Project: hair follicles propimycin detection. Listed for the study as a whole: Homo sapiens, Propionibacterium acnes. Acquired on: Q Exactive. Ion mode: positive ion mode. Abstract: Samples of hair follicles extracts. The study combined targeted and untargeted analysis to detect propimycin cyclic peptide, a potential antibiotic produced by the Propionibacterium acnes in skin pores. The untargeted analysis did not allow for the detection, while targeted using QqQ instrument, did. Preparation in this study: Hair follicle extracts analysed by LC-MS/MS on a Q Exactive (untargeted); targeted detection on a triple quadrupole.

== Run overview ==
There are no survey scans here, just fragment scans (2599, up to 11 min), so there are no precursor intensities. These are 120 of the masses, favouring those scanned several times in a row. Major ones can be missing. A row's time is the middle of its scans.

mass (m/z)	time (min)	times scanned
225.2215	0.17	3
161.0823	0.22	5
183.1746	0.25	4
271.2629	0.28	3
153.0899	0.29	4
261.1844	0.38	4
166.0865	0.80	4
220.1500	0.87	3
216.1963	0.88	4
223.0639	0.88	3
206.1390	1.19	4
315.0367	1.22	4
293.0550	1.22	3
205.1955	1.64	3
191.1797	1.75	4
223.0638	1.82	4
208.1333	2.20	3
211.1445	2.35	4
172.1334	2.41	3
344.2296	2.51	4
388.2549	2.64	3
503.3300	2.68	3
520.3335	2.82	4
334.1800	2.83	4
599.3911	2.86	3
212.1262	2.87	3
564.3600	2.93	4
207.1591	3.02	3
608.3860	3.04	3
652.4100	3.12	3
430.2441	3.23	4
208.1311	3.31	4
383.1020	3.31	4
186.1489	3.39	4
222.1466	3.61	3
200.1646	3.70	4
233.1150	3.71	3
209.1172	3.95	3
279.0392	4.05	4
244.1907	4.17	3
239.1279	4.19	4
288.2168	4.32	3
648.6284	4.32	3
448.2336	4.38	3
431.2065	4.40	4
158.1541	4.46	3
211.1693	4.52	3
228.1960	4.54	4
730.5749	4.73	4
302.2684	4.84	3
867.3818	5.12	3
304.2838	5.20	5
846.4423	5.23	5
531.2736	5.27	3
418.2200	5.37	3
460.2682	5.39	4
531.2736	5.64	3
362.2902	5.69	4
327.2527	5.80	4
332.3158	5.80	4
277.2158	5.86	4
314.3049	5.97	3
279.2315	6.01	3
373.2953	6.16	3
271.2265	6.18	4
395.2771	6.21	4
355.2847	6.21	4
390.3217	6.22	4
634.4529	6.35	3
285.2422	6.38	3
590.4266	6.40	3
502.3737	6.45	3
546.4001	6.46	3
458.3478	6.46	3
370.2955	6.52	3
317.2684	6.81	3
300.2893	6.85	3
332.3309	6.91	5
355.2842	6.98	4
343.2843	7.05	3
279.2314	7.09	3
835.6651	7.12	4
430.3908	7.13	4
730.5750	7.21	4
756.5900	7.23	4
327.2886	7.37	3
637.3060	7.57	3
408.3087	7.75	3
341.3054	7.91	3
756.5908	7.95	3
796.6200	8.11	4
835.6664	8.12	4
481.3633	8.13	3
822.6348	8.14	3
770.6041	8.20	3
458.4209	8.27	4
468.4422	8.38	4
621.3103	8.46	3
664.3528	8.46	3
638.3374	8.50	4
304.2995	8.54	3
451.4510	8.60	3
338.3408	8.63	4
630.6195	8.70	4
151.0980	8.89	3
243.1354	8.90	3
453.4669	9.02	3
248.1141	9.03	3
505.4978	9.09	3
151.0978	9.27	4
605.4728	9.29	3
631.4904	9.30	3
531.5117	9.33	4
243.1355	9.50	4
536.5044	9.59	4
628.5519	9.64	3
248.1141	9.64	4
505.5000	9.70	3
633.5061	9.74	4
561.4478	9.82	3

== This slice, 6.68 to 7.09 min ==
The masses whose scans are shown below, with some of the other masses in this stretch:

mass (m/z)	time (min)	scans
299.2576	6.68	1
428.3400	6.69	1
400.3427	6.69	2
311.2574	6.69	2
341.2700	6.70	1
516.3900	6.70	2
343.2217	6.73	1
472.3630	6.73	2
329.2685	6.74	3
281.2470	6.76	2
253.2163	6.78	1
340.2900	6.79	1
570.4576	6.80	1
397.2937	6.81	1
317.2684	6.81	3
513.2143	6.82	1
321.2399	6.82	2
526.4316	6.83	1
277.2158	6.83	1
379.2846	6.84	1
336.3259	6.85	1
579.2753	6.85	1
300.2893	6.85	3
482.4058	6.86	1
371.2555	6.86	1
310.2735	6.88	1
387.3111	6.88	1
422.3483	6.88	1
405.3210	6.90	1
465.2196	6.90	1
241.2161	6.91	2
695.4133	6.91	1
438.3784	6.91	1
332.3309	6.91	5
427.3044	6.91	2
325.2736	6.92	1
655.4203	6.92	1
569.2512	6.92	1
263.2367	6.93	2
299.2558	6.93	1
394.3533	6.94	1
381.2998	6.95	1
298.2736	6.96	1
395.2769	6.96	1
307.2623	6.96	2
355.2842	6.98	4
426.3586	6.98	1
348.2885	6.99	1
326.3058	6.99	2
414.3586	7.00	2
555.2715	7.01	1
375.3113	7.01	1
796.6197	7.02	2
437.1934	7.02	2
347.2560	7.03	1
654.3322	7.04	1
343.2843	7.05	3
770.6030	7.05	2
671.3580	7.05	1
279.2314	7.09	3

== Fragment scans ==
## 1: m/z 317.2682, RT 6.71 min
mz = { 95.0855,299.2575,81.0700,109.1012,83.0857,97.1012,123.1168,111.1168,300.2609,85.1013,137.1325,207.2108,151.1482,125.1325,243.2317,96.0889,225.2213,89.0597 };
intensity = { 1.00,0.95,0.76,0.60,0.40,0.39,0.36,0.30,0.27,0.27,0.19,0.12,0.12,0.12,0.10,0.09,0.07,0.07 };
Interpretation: Lipid MG 15:0 (C18H36O4, [M+H]+); chains and positions are not fixed.
Peak assignments: 81.0700 C6H9+ | 83.0857 C6H11+ | 85.1013 C6H13+ | 95.0855 C7H11+ | 97.1012 C7H13+ | 109.1012 C8H13+ | 111.1168 C8H15+ | 125.1325 C9H17+ | 137.1325 C10H17+ | 151.1482 C11H19+ | 207.2108 C15H27+ | 225.2213 C15H29O+ (loss of C3H8O3) | 243.2317 C15H31O2+ (loss of C3H6O2) | 299.2575 C18H35O3+ (loss of H2O)

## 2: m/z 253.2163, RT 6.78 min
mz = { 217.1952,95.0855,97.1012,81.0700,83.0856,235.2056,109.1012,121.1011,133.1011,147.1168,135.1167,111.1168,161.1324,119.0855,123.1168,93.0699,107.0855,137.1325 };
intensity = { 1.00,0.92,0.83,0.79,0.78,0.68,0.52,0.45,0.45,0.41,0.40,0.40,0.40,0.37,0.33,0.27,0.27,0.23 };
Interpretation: Ion formula C16H29O2+; adduct and structure open. Class: Fatty Acyls.
Peak assignments: 81.0700 C6H9+ | 83.0856 C6H11+ | 93.0699 C7H9+ | 95.0855 C7H11+ | 97.1012 C7H13+ | 107.0855 C8H11+ | 109.1012 C8H13+ | 111.1168 C8H15+ | 119.0855 C9H11+ | 133.1011 C10H13+ | 137.1325 C10H17+ | 217.1952 C16H25+ (loss of 2 H2O) | 235.2056 C16H27O+ (loss of H2O)

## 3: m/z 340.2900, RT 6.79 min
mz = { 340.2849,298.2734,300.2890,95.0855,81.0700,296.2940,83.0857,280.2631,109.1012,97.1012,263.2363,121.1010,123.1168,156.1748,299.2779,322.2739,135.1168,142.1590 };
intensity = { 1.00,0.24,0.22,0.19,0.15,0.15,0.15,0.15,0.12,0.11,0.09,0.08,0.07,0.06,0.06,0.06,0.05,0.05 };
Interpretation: By mass alone: 109.1012 C8H13+, 97.1012 C7H13+, 95.0855 C7H11+, 83.0857 C6H11+, 81.0700 C6H9+.

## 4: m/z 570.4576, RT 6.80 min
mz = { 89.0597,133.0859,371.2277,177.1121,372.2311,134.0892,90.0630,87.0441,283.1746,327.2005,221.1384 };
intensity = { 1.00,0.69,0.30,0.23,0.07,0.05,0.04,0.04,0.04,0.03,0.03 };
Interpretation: Likely formula C29H60O9 ([M+NH4]+, ion C29H64NO9+). Class: Organooxygen compounds.
Structure candidates for C29H60O9 [M+NH4]+, most likely first: CCCCCCCCCCCC(C)OCCOCCOCCOCCOCCOCCOCCOCCO, p=26% | CCCCCCCCCCCCCOCCOCCOCCOCCOCCOCCOCCOCCO, p=14% | CCCCCCCCCCC(CC)OCCOCCOCCOCCOCCOCCOCCOCCO (in silico), p=4% | CCCCCCC(CCCCCC)OCCOCCOCCOCCOCCOCCOCCOCCO (in silico), p=3% | not listed, p=53%
Peak assignments: 89.0597 C4H9O2+ | 133.0859 C6H13O3+ | 177.1121 C8H17O4+ | 371.2277 C16H35O9+

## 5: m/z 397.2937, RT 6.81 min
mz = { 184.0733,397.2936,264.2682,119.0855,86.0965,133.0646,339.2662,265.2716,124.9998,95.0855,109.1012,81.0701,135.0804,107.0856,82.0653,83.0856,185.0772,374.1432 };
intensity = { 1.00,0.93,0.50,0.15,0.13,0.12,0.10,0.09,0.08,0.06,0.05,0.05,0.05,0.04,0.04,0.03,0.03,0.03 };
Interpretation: By mass alone: 119.0855 C9H11+, 95.0855 C7H11+, 86.0965 C5H12N+.

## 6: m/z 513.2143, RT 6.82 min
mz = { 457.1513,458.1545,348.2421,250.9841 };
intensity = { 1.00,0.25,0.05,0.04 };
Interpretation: Likely formula C23H40O7P2 ([M+Na]+, ion C23H40NaO7P2+). Another ion of the same compound would help confirm this.
Peak assignments: 457.1513 C19H32NaO7P2+ (loss of C4H8)

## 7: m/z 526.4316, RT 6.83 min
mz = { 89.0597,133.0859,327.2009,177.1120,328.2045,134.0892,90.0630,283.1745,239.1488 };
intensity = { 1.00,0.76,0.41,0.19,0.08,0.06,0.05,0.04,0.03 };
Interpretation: Likely formula C27H56O8 ([M+NH4]+, ion C27H60NO8+). Class: Organooxygen compounds.
Structure candidates for C27H56O8 [M+NH4]+, most likely first: CCCCCCCCCCCCCOCCOCCOCCOCCOCCOCCOCCO, p=19% | CCCCCCCCCCCC(C)OCCOCCOCCOCCOCCOCCOCCO (in silico), p=10% | not listed, p=71%
Peak assignments: 283.1745 C12H27O7+ | 327.2009 C14H31O8+

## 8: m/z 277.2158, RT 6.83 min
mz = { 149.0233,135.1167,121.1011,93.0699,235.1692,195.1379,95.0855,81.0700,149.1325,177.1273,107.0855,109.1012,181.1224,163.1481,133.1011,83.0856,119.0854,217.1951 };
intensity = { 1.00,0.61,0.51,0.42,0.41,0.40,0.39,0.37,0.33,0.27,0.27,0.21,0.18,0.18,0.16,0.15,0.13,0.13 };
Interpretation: Neutral losses: C3H6 to 235.1692, C2H4O2 to 217.1951. By mass alone: 163.1481 C12H19+, 149.1325 C11H17+, 133.1011 C10H13+, 119.0854 C9H11+, 109.1012 C8H13+, 107.0855 C8H11+, 95.0855 C7H11+, 93.0699 C7H9+, 83.0856 C6H11+, 81.0700 C6H9+.

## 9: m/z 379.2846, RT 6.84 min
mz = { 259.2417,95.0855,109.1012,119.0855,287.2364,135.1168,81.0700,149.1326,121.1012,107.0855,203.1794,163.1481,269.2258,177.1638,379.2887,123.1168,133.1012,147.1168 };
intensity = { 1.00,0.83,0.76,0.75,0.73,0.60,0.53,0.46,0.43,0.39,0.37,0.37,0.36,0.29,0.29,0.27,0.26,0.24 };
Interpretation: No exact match. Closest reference: MG 18:3 ([M+H]+ 353.2686), shifted by +26.0157 (+C2H2). 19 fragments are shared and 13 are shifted. Likely C23H38O4, observed as [M+H]+. Reads as C2H2 more (two carbons and a double bond). The formula is firmer than the structure.
Peak assignments: 81.0700 C6H9+ | 95.0855 C7H11+ | 107.0855 C8H11+ | 109.1012 C8H13+ | 119.0855 C9H11+ | 133.1012 C10H13+ | 147.1168 C11H15+ | 149.1326 C11H17+ | 163.1481 C12H19+ | 177.1638 C13H21+ | 203.1794 C15H23+ | 259.2417 C19H31+ | 269.2258 C20H29+ | 287.2364 C20H31O+ (loss of C3H8O3) | 379.2887 C23H39O4+ precursor

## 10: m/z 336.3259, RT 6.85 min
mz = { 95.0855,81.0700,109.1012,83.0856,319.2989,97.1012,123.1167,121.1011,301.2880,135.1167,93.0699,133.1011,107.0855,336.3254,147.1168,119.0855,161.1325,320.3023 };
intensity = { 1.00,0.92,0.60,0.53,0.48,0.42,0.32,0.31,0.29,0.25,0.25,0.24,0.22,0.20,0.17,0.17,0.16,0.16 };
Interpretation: Likely formula C22H41NO ([M+H]+, ion C22H42NO+).
Peak assignments: 81.0700 C6H9+ | 83.0856 C6H11+ | 93.0699 C7H9+ | 95.0855 C7H11+ | 97.1012 C7H13+ | 107.0855 C8H11+ | 109.1012 C8H13+ | 119.0855 C9H11+ | 133.1011 C10H13+ | 147.1168 C11H15+ | 161.1325 C12H17+ | 301.2880 C22H37+ (loss of H2O + NH3) | 319.2989 C22H39O+ (loss of NH3) | 336.3254 C22H42NO+ precursor

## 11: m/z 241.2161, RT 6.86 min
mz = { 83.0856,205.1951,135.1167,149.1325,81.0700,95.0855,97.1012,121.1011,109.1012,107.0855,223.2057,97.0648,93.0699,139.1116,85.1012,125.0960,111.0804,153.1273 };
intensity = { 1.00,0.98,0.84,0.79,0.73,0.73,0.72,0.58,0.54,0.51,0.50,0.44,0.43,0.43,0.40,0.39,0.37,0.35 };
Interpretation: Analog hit: Lactobacillic acid | CCCCCCC1CC1CCCCCCCCCC(=O)O | [M+H]+ | delta -56.0626 | -C4H8. (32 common, 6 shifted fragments) That gives C15H28O2 ([M+H]+).
Peak assignments: 81.0700 C6H9+ | 83.0856 C6H11+ | 85.1012 C6H13+ | 93.0699 C7H9+ | 95.0855 C7H11+ | 97.0648 C6H9O+ | 97.1012 C7H13+ | 107.0855 C8H11+ | 109.1012 C8H13+ | 111.0804 C7H11O+ | 125.0960 C8H13O+ | 139.1116 C9H15O+ | 153.1273 C10H17O+ (loss of C5H12O) | 205.1951 C15H25+ (loss of 2 H2O) | 223.2057 C15H27O+ (loss of H2O)

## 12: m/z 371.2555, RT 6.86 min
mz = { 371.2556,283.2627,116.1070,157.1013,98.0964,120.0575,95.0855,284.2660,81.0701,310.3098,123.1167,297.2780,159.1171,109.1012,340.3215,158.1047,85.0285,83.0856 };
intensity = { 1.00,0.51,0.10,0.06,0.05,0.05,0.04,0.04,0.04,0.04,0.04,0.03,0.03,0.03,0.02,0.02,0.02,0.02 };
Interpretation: Ion formula C22H36NaO3+; adduct and structure open. Another ion of the same compound would help confirm this.
Peak assignments: 81.0701 C6H9+ | 95.0855 C7H11+ | 109.1012 C8H13+ | 157.1013 C12H13+ | 159.1171 C12H15+ | 283.2627 C18H35O2+ (loss of C4HNaO) | 371.2556 C22H36NaO3+ precursor

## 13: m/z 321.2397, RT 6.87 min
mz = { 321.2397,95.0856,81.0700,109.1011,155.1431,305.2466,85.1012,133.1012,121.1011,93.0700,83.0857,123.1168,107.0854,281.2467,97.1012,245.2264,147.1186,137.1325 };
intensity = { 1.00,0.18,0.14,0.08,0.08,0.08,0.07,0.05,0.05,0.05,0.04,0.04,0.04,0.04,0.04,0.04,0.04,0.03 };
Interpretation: Ion formula probably C18H34NaO3+. This scan alone may not settle the call.
Peak assignments: 81.0700 C6H9+ | 83.0857 C6H11+ | 85.1012 C6H13+ | 93.0700 C7H9+ | 95.0856 C7H11+ | 97.1012 C7H13+ | 107.0854 C8H11+ | 109.1011 C8H13+ | 133.1012 C10H13+ | 137.1325 C10H17+ | 155.1431 C10H19O+ | 245.2264 C18H29+ | 321.2397 C18H34NaO3+ precursor

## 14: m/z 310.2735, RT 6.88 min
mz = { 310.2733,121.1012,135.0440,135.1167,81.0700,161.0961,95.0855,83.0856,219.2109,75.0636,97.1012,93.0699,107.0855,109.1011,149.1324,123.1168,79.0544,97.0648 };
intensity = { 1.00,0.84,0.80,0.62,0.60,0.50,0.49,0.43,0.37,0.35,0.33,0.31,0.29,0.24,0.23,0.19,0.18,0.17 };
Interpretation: Ion formula C19H36NO2+; adduct and structure open.
Peak assignments: 79.0544 C6H7+ | 81.0700 C6H9+ | 83.0856 C6H11+ | 93.0699 C7H9+ | 95.0855 C7H11+ | 97.0648 C6H9O+ | 97.1012 C7H13+ | 107.0855 C8H11+ | 109.1011 C8H13+ | 149.1324 C11H17+ | 161.0961 C11H13O+ | 219.2109 C16H27+ (loss of C3H9NO2) | 310.2733 C19H36NO2+ precursor

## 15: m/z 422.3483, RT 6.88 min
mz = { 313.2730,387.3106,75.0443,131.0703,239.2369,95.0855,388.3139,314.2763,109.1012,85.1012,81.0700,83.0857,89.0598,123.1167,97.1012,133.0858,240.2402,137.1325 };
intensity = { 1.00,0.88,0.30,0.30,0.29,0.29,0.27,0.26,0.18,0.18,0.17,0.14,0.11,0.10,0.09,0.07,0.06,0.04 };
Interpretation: Likely formula C22H44O6 ([M+NH4]+, ion C22H48NO6+). Class: Glycerolipids.
Structure candidates for C22H44O6 [M+NH4]+, most likely first: [3-(2,3-dihydroxypropoxy)-2-hydroxypropyl] hexadecanoate, CCCCCCCCCCCCCCCC(=O)OCC(O)COCC(O)CO, p=44% | CC(C)CCCCCCCCCCCCC(=O)OCC(O)COCC(O)CO, p=5% | [2-(2,3-dihydroxypropoxy)-3-hydroxypropyl] hexadecanoate, CCCCCCCCCCCCCCCC(=O)OCC(CO)OCC(O)CO, p=4% | CCCCCCCCCCCCCCCC(=O)OC(CO)COCC(O)CO (in silico), p=3% | not listed, p=44%
Peak assignments: 75.0443 C3H7O2+ | 81.0700 C6H9+ | 83.0857 C6H11+ | 85.1012 C6H13+ | 95.0855 C7H11+ | 97.1012 C7H13+ | 109.1012 C8H13+ | 131.0703 C6H11O3+ | 137.1325 C10H17+ | 313.2730 C19H37O3+ | 387.3106 C22H43O5+ (loss of H2O + NH3)

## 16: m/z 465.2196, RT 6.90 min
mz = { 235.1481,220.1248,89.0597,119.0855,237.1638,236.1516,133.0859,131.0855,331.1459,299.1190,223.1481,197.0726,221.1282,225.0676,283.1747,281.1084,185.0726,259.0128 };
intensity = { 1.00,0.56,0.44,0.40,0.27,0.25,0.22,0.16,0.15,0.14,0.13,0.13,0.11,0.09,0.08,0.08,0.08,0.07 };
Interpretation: By mass alone: 131.0855 C10H11+, 119.0855 C9H11+, 89.0597 C4H9O2+. Often a marker: 89.0597 (polyethylene glycol unit); isomers are possible.

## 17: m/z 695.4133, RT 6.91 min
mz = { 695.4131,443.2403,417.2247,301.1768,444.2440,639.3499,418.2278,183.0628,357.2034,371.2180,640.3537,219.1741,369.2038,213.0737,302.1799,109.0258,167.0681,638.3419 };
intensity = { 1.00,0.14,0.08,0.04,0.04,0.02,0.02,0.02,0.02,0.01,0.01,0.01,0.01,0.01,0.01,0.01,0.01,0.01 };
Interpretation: Likely formula C39H60O9 ([M+Na]+, ion C39H60NaO9+). Class: Benzene and substituted derivatives.
Peak assignments: 109.0258 C4H6NaO2+ | 167.0681 C7H12NaO3+ | 183.0628 C7H12NaO4+ | 213.0737 C8H14NaO5+ | 219.1741 C15H23O+ | 301.1768 C17H26NaO3+ | 357.2034 C20H30NaO4+ | 371.2180 C21H32NaO4+ | 639.3499 C35H52NaO9+ (loss of C4H8) | 695.4131 C39H60NaO9+ precursor

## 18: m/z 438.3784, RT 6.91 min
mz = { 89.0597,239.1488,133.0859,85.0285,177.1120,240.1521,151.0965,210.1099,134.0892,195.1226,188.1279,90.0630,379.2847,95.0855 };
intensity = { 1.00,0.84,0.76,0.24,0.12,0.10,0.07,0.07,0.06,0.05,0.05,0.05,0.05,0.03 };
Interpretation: Likely formula C23H48O6 ([M+NH4]+, ion C23H52NO6+). Class: Organooxygen compounds.
Structure candidates for C23H48O6 [M+NH4]+, most likely first: 2-[2-[2-[2-(2-tridecoxyethoxy)ethoxy]ethoxy]ethoxy]ethanol, CCCCCCCCCCCCCOCCOCCOCCOCCOCCO, p=13% | CCCCCCCCCCCC(C)OCCOCCOCCOCCOCCO (in silico), p=8% | CCCCCCCC(CCCCC)OCCOCCOCCOCCOCCO, p=3% | not listed, p=76%
Peak assignments: 85.0285 C4H5O2+ | 151.0965 C6H15O4+ | 188.1279 C9H18NO3+ | 195.1226 C8H19O5+ | 239.1488 C10H23O6+

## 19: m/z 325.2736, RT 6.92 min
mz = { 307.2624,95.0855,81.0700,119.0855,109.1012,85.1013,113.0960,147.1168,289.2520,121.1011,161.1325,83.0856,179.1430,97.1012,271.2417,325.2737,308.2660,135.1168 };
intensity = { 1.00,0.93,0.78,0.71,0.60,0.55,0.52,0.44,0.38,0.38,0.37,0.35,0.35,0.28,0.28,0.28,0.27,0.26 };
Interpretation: Ion formula C20H37O3+; adduct and structure open.
Peak assignments: 81.0700 C6H9+ | 83.0856 C6H11+ | 85.1013 C6H13+ | 95.0855 C7H11+ | 97.1012 C7H13+ | 109.1012 C8H13+ | 113.0960 C7H13O+ | 119.0855 C9H11+ | 147.1168 C11H15+ | 161.1325 C12H17+ | 179.1430 C12H19O+ | 271.2417 C20H31+ (loss of 3 H2O) | 289.2520 C20H33O+ (loss of 2 H2O) | 307.2624 C20H35O2+ (loss of H2O) | 325.2737 C20H37O3+ precursor

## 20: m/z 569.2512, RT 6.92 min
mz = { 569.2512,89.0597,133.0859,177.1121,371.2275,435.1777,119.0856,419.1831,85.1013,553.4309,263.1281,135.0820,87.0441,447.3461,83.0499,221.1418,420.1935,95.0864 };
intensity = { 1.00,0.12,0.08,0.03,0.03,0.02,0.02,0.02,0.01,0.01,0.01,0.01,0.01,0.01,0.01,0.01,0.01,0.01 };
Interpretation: By mass alone: 119.0856 C9H11+, 89.0597 C4H9O2+, 87.0441 C4H7O2+, 85.1013 C6H13+, 83.0499 C5H7O+. Often a marker: 89.0597 (polyethylene glycol unit); isomers are possible.

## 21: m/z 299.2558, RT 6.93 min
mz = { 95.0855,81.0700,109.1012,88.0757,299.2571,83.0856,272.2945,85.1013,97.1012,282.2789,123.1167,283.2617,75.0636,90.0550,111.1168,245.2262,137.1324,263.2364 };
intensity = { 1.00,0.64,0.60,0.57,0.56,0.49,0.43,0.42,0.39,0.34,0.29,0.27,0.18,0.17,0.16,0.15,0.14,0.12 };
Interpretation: Ion formula C18H35O3+; adduct and structure open.
Peak assignments: 81.0700 C6H9+ | 83.0856 C6H11+ | 85.1013 C6H13+ | 95.0855 C7H11+ | 97.1012 C7H13+ | 109.1012 C8H13+ | 111.1168 C8H15+ | 137.1324 C10H17+ | 245.2262 C18H29+ (loss of 3 H2O) | 263.2364 C18H31O+ (loss of 2 H2O) | 299.2571 C18H35O3+ precursor

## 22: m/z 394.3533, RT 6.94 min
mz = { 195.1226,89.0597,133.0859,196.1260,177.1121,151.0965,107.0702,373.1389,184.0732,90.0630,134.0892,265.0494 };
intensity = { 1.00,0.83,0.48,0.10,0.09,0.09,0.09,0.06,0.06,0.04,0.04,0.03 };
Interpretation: Likely formula C21H44O5 ([M+NH4]+, ion C21H48NO5+). Class: Organooxygen compounds.
Structure candidates for C21H44O5 [M+NH4]+, most likely first: 2-[2-[2-(2-tridecoxyethoxy)ethoxy]ethoxy]ethanol, CCCCCCCCCCCCCOCCOCCOCCOCCO, p=13% | 2-[2-[2-(2-tridecan-7-yloxyethoxy)ethoxy]ethoxy]ethanol, CCCCCCC(CCCCCC)OCCOCCOCCOCCO, p=6% | CCCCCCCCCCCC(C)OCCOCCOCCOCCO (in silico), p=4% | not listed, p=77%
Peak assignments: 107.0702 C4H11O3+ | 151.0965 C6H15O4+ | 195.1226 C8H19O5+

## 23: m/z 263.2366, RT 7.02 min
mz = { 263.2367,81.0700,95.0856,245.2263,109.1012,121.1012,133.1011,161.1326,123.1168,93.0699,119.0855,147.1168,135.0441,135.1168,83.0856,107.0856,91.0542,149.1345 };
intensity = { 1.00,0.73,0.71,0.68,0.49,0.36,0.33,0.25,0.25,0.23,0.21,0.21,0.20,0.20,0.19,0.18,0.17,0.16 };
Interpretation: Ion formula C18H31O+; adduct and structure open. Class: Fatty Acyls.
Peak assignments: 81.0700 C6H9+ | 83.0856 C6H11+ | 91.0542 C7H7+ | 93.0699 C7H9+ | 95.0856 C7H11+ | 107.0856 C8H11+ | 109.1012 C8H13+ | 119.0855 C9H11+ | 133.1011 C10H13+ | 147.1168 C11H15+ | 161.1326 C12H17+ | 245.2263 C18H29+ (loss of H2O) | 263.2367 C18H31O+ precursor

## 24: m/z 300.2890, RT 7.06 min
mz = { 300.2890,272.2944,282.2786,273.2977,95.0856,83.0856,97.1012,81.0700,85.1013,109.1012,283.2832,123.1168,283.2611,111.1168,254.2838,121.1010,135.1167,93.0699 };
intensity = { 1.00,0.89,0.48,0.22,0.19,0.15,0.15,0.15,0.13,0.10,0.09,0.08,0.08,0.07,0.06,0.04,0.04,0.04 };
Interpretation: Ion formula C18H38NO2+; adduct and structure open.
Peak assignments: 81.0700 C6H9+ | 83.0856 C6H11+ | 85.1013 C6H13+ | 93.0699 C7H9+ | 95.0856 C7H11+ | 97.1012 C7H13+ | 109.1012 C8H13+ | 111.1168 C8H15+ | 254.2838 C17H36N+ (loss of CH2O2) | 272.2944 C17H38NO+ (loss of CO) | 282.2786 C18H36NO+ (loss of H2O) | 300.2890 C18H38NO2+ precursor

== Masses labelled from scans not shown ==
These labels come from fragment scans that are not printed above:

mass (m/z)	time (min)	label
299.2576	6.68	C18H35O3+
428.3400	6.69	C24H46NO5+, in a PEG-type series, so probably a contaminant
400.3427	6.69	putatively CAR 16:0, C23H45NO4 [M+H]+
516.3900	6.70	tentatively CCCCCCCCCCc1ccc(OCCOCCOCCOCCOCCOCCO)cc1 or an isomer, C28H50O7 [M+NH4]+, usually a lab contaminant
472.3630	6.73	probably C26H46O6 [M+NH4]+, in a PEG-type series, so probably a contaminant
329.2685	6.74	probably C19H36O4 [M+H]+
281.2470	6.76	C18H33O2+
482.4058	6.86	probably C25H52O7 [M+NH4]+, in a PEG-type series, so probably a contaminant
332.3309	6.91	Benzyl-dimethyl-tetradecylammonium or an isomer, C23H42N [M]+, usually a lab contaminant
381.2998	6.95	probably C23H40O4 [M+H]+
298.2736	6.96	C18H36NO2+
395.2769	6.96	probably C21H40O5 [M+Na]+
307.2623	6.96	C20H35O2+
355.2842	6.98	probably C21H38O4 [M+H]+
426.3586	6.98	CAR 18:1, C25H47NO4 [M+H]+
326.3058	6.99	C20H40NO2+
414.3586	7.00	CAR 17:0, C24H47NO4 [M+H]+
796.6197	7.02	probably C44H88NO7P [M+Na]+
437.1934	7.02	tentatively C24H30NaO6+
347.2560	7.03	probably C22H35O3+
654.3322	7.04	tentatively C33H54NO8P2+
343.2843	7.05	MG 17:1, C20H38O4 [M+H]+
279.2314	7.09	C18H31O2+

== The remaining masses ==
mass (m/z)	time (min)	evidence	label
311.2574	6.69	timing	probably [M+H-H2O]+ of the molecule that gives 329.2685 (C19H36O4)
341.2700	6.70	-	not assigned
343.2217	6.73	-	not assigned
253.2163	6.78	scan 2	C16H29O2+
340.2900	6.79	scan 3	not assigned
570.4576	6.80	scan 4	probably C29H60O9 [M+NH4]+, in a PEG-type series, so probably a contaminant
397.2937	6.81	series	likely a PEG-type polymer or detergent, one of a series with steps of C2H4O
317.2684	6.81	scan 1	MG 15:0, C18H36O4 [M+H]+
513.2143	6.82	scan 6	probably C23H40O7P2 [M+Na]+
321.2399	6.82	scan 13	tentatively C18H34NaO3+
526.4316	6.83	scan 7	probably C27H56O8 [M+NH4]+, in a PEG-type series, so probably a contaminant
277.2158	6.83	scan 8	not assigned
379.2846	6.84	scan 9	probably C23H38O4 [M+H]+
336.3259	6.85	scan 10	probably C22H41NO [M+H]+
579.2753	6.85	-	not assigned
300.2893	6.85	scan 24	C18H38NO2+
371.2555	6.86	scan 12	probably C22H36NaO3+
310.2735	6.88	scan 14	C19H36NO2+
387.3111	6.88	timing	probably [M+H-H2O]+ of the molecule that gives 422.3483 (C22H44O6)
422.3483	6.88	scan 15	probably C22H44O6 [M+NH4]+
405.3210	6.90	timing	probably [M+H]+ of the molecule that gives 422.3483 (C22H44O6)
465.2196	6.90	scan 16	not assigned
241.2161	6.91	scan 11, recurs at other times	probably C15H28O2 [M+H]+ (perhaps background, or a peak's tail)
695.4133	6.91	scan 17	probably C39H60O9 [M+Na]+
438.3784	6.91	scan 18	probably C23H48O6 [M+NH4]+, in a PEG-type series, so probably a contaminant
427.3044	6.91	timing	probably [M+Na]+ of the molecule that gives 422.3483 (C22H44O6)
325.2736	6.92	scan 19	C20H37O3+
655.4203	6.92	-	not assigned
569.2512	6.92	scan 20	not assigned
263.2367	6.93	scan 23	C18H31O+
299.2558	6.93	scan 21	C18H35O3+
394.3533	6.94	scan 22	probably C21H44O5 [M+NH4]+, in a PEG-type series, so probably a contaminant
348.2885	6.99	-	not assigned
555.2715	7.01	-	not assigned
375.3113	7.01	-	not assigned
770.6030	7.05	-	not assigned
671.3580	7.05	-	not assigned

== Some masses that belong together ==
- At 6.74 min, 2 masses probably come from one molecule, C19H36O4: 329.2685 [M+H]+ and 311.2574 [M+H-H2O]+.
- At 6.88 min, 4 masses probably come from one molecule, C22H44O6: 422.3483 [M+NH4]+, 405.3210 [M+H]+, 427.3044 [M+Na]+ and 387.3111 [M+H-H2O]+.